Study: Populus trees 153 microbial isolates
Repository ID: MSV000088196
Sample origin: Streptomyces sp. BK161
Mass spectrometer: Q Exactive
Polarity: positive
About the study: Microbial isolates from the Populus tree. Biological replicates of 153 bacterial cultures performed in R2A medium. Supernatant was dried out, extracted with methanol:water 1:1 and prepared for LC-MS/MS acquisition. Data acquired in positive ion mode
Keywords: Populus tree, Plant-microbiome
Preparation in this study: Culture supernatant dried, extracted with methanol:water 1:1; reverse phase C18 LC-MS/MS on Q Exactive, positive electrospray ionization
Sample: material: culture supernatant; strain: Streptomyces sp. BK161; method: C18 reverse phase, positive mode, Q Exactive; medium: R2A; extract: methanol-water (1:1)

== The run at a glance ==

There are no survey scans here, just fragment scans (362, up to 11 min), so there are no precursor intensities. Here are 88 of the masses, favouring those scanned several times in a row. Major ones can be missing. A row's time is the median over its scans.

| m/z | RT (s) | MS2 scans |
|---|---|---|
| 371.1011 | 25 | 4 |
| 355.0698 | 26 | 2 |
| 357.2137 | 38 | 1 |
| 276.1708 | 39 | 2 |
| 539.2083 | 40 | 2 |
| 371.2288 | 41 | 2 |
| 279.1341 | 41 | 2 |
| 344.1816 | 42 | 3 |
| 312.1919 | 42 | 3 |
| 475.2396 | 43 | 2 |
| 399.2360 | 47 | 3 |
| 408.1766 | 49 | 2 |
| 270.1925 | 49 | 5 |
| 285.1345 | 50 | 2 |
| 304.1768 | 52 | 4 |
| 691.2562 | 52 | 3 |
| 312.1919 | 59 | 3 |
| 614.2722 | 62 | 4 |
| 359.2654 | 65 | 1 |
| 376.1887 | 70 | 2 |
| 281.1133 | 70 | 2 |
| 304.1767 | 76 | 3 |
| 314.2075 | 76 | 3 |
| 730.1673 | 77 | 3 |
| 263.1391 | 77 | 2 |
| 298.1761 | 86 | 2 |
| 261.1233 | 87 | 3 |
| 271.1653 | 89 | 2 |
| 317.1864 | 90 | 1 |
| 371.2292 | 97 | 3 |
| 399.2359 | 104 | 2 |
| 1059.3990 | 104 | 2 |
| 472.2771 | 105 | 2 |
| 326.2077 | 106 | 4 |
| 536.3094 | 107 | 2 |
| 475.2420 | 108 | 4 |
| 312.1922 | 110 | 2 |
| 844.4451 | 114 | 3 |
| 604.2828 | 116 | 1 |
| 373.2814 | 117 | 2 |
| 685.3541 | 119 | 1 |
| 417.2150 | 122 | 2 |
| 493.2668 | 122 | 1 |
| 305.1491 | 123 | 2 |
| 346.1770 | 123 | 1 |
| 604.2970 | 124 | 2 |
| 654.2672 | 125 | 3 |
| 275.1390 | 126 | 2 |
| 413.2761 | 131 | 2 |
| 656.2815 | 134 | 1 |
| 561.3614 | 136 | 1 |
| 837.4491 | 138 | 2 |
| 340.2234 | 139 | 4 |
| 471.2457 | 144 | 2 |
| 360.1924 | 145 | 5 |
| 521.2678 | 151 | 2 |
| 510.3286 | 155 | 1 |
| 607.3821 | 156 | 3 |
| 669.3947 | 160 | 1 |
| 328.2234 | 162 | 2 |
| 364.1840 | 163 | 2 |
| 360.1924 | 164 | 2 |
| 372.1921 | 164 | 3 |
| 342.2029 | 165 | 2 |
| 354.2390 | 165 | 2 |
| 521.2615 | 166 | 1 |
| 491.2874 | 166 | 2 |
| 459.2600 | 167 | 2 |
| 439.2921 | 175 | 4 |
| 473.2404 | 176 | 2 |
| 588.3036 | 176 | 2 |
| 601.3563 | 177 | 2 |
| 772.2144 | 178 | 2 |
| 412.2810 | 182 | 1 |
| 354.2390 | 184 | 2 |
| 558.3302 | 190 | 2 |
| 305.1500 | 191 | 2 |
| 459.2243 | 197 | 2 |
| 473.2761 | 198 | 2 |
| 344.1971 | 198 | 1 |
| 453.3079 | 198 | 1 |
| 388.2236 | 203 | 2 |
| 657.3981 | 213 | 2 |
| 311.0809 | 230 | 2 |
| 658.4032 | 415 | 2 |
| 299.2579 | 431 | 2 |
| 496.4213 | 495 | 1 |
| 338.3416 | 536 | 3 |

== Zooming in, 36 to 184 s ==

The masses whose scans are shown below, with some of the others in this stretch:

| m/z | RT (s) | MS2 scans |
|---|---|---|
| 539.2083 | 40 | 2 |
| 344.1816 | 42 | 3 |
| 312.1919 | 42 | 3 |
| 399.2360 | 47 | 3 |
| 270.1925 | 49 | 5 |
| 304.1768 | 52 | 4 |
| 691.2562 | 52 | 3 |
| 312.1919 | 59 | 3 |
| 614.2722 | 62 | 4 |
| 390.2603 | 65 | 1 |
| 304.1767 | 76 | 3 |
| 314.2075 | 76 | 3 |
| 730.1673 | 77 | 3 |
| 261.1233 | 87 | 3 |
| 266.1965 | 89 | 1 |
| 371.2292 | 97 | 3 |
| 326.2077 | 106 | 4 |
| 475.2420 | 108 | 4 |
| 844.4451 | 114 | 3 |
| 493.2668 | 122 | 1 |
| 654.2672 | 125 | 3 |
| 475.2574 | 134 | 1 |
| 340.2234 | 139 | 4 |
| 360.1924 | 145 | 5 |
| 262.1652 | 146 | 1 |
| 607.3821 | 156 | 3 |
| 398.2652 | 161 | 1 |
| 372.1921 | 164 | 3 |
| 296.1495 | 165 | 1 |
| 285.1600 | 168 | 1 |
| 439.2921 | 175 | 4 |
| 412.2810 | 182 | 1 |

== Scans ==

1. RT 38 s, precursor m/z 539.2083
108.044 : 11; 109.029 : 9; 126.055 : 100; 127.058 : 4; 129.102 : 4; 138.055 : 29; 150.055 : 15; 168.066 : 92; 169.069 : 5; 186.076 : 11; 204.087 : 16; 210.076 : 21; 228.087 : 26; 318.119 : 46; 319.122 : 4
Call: Ion C21H35N2O14+, likely [M+H]+ of C21H34N2O14; structure open. Estimated probability 0.97.
Chance of each structure for C21H34N2O14 [M+H]+:
- (DAG)(NAM)-None, CC(=O)NC1C(OC2C(CO)OC(O)C(NC(C)=O)C2OC(C)C(=O)O)OC(COC(C)=O)C(O)C1O 0.12
- CC(=O)NC1C(O)OC(CO)C(OC2OC(COC(C)=O)C(O)C(OC(C)C(=O)O)C2NC(C)=O)C1O (in silico) 0.08
- (NAG)(DAM)-None, CC(=O)NC1C(OC2C(COC(C)=O)OC(O)C(NC(C)=O)C2OC(C)C(=O)O)OC(CO)C(O)C1O 0.05
- not listed 0.75
Peak assignments:
- m/z 108.044 C6H6NO+
- m/z 109.029 C6H5O2+
- m/z 126.055 C6H8NO2+
- m/z 138.055 C7H8NO2+
- m/z 150.055 C8H8NO2+
- m/z 168.066 C8H10NO3+
- m/z 186.076 C8H12NO4+
- m/z 204.087 C8H14NO5+
- m/z 210.076 C10H12NO4+
- m/z 228.087 C10H14NO5+
- m/z 318.119 C13H20NO8+

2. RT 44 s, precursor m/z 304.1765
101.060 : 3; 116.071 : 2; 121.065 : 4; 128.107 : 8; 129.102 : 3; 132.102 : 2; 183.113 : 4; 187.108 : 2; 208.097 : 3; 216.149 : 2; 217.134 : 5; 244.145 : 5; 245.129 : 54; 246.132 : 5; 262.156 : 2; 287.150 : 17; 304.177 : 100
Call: Ion C15H22N5O2+, likely [M+H]+ of C15H21N5O2; structure open. Estimated probability 0.93. Class: Carboxylic acids and derivatives.
Chance of each structure for C15H21N5O2 [M+H]+:
- N=C(N)NCCCC1NC(=O)C(Cc2ccccc2)NC1=O 0.45
- not listed 0.55
Peak assignments:
- m/z 101.060 C5H9O2+
- m/z 121.065 C8H9O+
- m/z 128.107 C7H14NO+
- m/z 183.113 C9H15N2O2+
- m/z 217.134 C13H17N2O+
- m/z 244.145 C14H18N3O+
- m/z 245.129 C14H17N2O2+
- m/z 287.150 C15H19N4O2+
- m/z 304.177 C15H22N5O2+ (precursor)

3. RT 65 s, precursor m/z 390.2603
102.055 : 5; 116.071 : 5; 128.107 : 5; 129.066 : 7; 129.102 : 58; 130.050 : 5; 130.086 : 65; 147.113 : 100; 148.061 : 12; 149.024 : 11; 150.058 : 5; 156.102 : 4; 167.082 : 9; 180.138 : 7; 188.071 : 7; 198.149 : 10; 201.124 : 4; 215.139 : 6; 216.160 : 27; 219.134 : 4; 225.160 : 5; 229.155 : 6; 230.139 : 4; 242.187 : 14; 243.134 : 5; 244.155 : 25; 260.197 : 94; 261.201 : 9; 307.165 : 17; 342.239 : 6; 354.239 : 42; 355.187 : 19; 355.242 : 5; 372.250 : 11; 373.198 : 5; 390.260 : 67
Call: Ion C18H36N3O6+, likely [M+H]+ of C18H35N3O6; structure open. Estimated probability 0.97.
Peak assignments:
- m/z 102.055 C4H8NO2+
- m/z 116.071 C5H10NO2+
- m/z 128.107 C7H14NO+
- m/z 129.066 C5H9N2O2+
- m/z 130.050 C5H8NO3+
- m/z 130.086 C6H12NO2+
- m/z 147.113 C6H15N2O2+
- m/z 148.061 C5H10NO4+
- m/z 149.024 C8H5O3+
- m/z 167.082 C8H11N2O2+
- m/z 180.138 C11H18NO+
- m/z 188.071 C11H10NO2+
- m/z 198.149 C11H20NO2+
- m/z 201.124 C9H17N2O3+
- m/z 215.139 C10H19N2O3+
- m/z 216.160 C11H22NO3+
- m/z 225.160 C12H21N2O2+
- m/z 229.155 C11H21N2O3+
- m/z 230.139 C11H20NO4+
- m/z 242.187 C12H24N3O2+
- m/z 243.134 C11H19N2O4+
- m/z 244.155 C12H22NO4+
- m/z 260.197 C12H26N3O3+
- m/z 342.239 C17H32N3O4+
- m/z 354.239 C18H32N3O4+
- m/z 372.250 C18H34N3O5+
- m/z 390.260 C18H36N3O6+ (precursor)

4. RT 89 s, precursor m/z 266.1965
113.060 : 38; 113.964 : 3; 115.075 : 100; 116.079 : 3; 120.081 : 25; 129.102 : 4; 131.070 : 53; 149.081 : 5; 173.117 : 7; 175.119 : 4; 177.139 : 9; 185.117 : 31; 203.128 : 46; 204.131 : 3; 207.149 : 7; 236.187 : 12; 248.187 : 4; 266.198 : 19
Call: Tentative composition C12H28NO5+. Estimated probability 0.68.
Peak assignments:
- m/z 113.060 C6H9O2+
- m/z 115.075 C6H11O2+
- m/z 131.070 C6H11O3+
- m/z 149.081 C6H13O4+
- m/z 173.117 C9H17O3+
- m/z 185.117 C10H17O3+
- m/z 203.128 C10H19O4+
- m/z 266.198 C12H28NO5+ (precursor)

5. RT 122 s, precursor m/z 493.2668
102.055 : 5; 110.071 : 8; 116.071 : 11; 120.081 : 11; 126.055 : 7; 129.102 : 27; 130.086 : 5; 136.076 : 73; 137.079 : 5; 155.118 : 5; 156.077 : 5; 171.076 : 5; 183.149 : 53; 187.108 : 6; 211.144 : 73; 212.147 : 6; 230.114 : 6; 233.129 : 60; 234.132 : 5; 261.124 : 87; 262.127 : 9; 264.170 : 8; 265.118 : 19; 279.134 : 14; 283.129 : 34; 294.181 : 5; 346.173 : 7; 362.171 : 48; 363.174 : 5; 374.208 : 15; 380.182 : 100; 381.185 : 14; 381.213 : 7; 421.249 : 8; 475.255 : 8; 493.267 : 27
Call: Ion C24H37N4O7+, likely [M+H]+ of C24H36N4O7; structure open. Estimated probability 0.95. Class: Polypeptides.
Chance of each structure for C24H36N4O7 [M+H]+:
- CC(C)CC(N)C(=O)N1CCCC1C(=O)NC(Cc1ccc(O)cc1)C(=O)NC(C(=O)O)C(C)O (in silico) 0.09
- CCC(C)C(N)C(=O)N1CCCC1C(=O)NC(Cc1ccc(O)cc1)C(=O)NC(C(=O)O)C(C)O (in silico) 0.04
- not listed 0.87
Peak assignments:
- m/z 102.055 C4H8NO2+
- m/z 110.071 C5H8N3+
- m/z 116.071 C5H10NO2+
- m/z 120.081 C8H10N+
- m/z 126.055 C6H8NO2+
- m/z 130.086 C6H12NO2+
- m/z 136.076 C8H10NO+
- m/z 155.118 C8H15N2O+
- m/z 156.077 C6H10N3O2+
- m/z 171.076 C7H11N2O3+
- m/z 183.149 C10H19N2O+
- m/z 187.108 C8H15N2O3+
- m/z 211.144 C11H19N2O2+
- m/z 230.114 C9H16N3O4+
- m/z 233.129 C13H17N2O2+
- m/z 261.124 C14H17N2O3+
- m/z 264.170 C14H22N3O2+
- m/z 265.118 C13H17N2O4+
- m/z 279.134 C14H19N2O4+
- m/z 283.129 C13H19N2O5+
- m/z 294.181 C15H24N3O3+
- m/z 362.171 C18H24N3O5+
- m/z 374.208 C20H28N3O4+
- m/z 380.182 C18H26N3O6+
- m/z 381.213 C18H29N4O5+
- m/z 475.255 C24H35N4O6+
- m/z 493.267 C24H37N4O7+ (precursor)

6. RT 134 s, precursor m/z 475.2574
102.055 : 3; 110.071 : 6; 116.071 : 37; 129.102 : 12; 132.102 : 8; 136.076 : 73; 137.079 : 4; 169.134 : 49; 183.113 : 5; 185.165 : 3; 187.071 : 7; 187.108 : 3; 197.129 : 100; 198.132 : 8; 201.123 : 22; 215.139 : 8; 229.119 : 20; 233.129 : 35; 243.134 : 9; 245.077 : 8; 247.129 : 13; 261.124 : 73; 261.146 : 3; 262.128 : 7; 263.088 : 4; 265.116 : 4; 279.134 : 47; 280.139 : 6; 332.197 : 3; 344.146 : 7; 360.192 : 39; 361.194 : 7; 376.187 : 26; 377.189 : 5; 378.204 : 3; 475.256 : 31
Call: Ion C24H35N4O6+, likely [M+H]+ of C24H34N4O6; structure open. Estimated probability 0.96. Class: Polypeptides.
Chance of each structure for C24H34N4O6 [M+H]+:
- CC(C)C(N)C(=O)N1CCCC1C(=O)NC(Cc1ccc(O)cc1)C(=O)N1CCCC1C(=O)O (in silico) 0.23
- not listed 0.77
Peak assignments:
- m/z 110.071 C5H8N3+
- m/z 116.071 C5H10NO2+
- m/z 132.102 C6H14NO2+
- m/z 136.076 C8H10NO+
- m/z 169.134 C9H17N2O+
- m/z 183.113 C9H15N2O2+
- m/z 187.071 C7H11N2O4+
- m/z 197.129 C10H17N2O2+
- m/z 201.123 C9H17N2O3+
- m/z 215.139 C10H19N2O3+
- m/z 229.119 C10H17N2O4+
- m/z 233.129 C13H17N2O2+
- m/z 243.134 C11H19N2O4+
- m/z 245.077 C9H13N2O6+
- m/z 247.129 C10H19N2O5+
- m/z 261.124 C14H17N2O3+
- m/z 279.134 C14H19N2O4+
- m/z 360.192 C19H26N3O4+
- m/z 376.187 C19H26N3O5+
- m/z 475.256 C24H35N4O6+ (precursor)

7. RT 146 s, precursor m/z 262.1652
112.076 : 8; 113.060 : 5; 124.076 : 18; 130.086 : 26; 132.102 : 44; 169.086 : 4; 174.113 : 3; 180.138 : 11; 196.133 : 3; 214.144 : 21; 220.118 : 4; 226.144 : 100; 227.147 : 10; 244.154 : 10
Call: Composition C12H24NO5+; not identified further. Estimated probability 1.00. Class: Carboxylic acids and derivatives.
Peak assignments:
- m/z 112.076 C6H10NO+
- m/z 113.060 C6H9O2+
- m/z 124.076 C7H10NO+
- m/z 130.086 C6H12NO2+
- m/z 132.102 C6H14NO2+
- m/z 180.138 C11H18NO+
- m/z 214.144 C11H20NO3+
- m/z 226.144 C12H20NO3+
- m/z 244.154 C12H22NO4+

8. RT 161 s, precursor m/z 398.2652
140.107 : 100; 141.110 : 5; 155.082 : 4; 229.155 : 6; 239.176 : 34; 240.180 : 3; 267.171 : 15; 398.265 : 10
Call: Ion C20H36N3O5+, likely [M+H]+ of C20H35N3O5; structure open. Estimated probability 0.75.
Peak assignments:
- m/z 140.107 C8H14NO+
- m/z 229.155 C11H21N2O3+
- m/z 239.176 C13H23N2O2+
- m/z 267.171 C14H23N2O3+
- m/z 398.265 C20H36N3O5+ (precursor)

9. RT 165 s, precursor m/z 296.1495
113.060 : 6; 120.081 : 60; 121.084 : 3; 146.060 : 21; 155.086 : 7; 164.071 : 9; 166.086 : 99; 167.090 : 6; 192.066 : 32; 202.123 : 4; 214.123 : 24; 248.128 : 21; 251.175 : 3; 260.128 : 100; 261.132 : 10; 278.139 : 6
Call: Ion C15H22NO5+, likely [M+H]+ of C15H21NO5; structure open. Estimated probability 0.98.
Peak assignments:
- m/z 113.060 C6H9O2+
- m/z 120.081 C8H10N+
- m/z 146.060 C9H8NO+
- m/z 155.086 C12H11+
- m/z 164.071 C9H10NO2+
- m/z 166.086 C9H12NO2+
- m/z 192.066 C10H10NO3+
- m/z 214.123 C14H16NO+
- m/z 248.128 C14H18NO3+
- m/z 260.128 C15H18NO3+
- m/z 278.139 C15H20NO4+

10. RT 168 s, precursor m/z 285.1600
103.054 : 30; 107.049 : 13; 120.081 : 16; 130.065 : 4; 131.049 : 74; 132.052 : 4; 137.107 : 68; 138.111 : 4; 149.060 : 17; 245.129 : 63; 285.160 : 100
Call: Composition C17H21N2O2+; not identified further. Estimated probability 0.99.
Peak assignments:
- m/z 103.054 C8H7+
- m/z 107.049 C7H7O+
- m/z 120.081 C8H10N+
- m/z 130.065 C9H8N+
- m/z 131.049 C9H7O+
- m/z 137.107 C8H13N2+
- m/z 149.060 C9H9O2+
- m/z 245.129 C14H17N2O2+
- m/z 285.160 C17H21N2O2+ (precursor)

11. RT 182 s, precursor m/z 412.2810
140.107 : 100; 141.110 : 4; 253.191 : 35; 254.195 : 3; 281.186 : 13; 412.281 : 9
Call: Ion C21H38N3O5+, likely [M+H]+ of C21H37N3O5; structure open. Estimated probability 0.94.
Peak assignments:
- m/z 140.107 C8H14NO+
- m/z 253.191 C14H25N2O2+
- m/z 281.186 C15H25N2O3+
- m/z 412.281 C21H38N3O5+ (precursor)

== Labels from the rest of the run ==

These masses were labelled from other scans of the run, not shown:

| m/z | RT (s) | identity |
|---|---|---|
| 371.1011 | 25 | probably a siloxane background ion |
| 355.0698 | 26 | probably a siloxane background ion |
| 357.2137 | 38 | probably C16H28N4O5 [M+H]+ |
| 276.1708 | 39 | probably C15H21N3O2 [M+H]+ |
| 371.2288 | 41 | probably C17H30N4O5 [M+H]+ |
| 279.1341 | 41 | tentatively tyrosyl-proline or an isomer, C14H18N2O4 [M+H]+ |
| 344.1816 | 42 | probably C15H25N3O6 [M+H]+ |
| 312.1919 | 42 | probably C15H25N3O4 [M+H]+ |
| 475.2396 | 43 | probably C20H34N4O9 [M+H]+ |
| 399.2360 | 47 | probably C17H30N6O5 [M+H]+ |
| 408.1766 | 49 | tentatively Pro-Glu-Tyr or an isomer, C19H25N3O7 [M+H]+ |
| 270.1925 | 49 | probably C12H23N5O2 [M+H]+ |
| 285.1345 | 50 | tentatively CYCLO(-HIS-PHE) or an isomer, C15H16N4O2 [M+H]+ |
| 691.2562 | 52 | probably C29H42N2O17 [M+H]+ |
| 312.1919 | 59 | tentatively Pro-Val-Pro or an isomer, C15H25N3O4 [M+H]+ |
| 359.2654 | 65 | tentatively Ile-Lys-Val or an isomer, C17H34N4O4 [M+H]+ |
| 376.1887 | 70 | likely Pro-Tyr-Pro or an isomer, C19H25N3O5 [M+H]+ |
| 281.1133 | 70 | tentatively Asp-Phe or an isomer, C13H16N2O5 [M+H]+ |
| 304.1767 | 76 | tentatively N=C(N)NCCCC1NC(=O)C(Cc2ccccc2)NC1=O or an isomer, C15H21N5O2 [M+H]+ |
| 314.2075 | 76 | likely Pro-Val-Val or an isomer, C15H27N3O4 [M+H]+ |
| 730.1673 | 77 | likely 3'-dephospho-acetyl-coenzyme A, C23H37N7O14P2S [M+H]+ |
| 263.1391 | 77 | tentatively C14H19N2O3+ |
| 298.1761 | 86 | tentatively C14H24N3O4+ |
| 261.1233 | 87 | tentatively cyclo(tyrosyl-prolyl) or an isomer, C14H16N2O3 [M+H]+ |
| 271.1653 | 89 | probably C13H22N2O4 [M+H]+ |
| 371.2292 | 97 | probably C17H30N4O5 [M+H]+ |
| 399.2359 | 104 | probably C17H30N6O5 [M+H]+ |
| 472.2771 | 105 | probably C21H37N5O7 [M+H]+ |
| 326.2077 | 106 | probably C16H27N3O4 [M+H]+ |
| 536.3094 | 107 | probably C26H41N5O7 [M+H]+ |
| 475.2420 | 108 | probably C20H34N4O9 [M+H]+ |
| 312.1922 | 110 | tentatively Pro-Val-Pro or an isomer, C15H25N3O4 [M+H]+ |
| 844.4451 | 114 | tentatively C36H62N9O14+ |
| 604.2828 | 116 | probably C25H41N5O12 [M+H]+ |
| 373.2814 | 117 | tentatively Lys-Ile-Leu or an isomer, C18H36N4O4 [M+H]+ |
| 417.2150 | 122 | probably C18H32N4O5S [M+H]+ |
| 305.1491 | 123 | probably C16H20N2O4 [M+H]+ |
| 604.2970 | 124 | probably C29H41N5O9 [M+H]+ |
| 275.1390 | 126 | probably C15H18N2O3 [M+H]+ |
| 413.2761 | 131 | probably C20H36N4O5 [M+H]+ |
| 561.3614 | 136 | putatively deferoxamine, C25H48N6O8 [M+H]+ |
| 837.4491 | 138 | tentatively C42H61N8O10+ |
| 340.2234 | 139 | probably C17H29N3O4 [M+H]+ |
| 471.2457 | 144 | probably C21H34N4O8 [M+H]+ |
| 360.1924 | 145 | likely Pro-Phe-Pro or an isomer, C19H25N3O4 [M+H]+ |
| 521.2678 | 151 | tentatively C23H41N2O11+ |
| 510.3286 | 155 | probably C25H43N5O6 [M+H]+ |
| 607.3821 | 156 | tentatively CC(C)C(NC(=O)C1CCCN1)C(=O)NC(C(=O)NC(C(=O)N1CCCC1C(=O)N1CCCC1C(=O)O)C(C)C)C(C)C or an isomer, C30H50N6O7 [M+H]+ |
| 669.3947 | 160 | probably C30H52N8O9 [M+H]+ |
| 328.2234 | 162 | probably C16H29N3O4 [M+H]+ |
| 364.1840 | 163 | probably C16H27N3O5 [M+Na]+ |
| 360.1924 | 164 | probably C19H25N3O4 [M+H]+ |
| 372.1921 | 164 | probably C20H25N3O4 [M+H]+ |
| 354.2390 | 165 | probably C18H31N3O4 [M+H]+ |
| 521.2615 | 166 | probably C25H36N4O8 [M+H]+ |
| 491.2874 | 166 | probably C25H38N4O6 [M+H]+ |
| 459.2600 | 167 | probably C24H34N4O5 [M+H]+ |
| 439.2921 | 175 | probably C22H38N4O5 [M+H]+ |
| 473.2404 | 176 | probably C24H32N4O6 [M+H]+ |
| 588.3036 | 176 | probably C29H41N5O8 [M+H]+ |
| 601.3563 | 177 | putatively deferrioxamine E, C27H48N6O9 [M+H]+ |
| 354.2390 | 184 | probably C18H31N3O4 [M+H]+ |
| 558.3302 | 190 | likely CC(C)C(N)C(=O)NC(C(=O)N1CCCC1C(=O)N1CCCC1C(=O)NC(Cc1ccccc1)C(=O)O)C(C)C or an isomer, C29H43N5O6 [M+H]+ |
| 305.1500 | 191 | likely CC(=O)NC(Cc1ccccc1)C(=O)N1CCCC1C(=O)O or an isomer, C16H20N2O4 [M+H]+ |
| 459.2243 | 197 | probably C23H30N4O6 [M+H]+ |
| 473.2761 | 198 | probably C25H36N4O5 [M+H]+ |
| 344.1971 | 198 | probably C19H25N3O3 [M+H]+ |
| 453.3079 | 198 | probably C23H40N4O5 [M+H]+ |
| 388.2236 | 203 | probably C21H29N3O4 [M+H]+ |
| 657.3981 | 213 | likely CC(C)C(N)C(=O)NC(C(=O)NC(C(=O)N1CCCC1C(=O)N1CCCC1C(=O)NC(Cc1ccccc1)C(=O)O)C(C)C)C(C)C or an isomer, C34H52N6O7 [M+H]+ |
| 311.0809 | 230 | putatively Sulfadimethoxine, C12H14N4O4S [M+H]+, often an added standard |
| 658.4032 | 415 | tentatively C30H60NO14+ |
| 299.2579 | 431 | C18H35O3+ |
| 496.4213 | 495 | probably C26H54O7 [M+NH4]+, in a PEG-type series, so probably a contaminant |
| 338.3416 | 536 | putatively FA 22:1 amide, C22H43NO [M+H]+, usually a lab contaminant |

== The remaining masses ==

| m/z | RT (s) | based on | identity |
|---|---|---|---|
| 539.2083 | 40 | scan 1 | probably C21H34N2O14 [M+H]+ |
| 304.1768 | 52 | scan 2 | probably C15H21N5O2 [M+H]+ |
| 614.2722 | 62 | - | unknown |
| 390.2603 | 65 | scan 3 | probably C18H35N3O6 [M+H]+ |
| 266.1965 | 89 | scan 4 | tentatively C12H28NO5+ |
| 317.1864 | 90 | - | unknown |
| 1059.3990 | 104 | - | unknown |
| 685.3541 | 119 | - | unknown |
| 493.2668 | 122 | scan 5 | probably C24H36N4O7 [M+H]+ |
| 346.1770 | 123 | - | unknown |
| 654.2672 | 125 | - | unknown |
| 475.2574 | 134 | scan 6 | probably C24H34N4O6 [M+H]+ |
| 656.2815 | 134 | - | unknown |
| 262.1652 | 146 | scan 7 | C12H24NO5+ |
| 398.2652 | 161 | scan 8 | probably C20H35N3O5 [M+H]+ |
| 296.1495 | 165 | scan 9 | probably C15H21NO5 [M+H]+ |
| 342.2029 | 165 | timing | probably [M+H]+ of the molecule that gives 364.1840 (C16H27N3O5) |
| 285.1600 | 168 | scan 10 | C17H21N2O2+ |
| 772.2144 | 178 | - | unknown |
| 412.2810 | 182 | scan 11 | probably C21H37N3O5 [M+H]+ |

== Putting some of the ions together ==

- At 163 s, 2 masses probably come from one molecule, C16H27N3O5: 364.1840 [M+Na]+ and 342.2029 [M+H]+.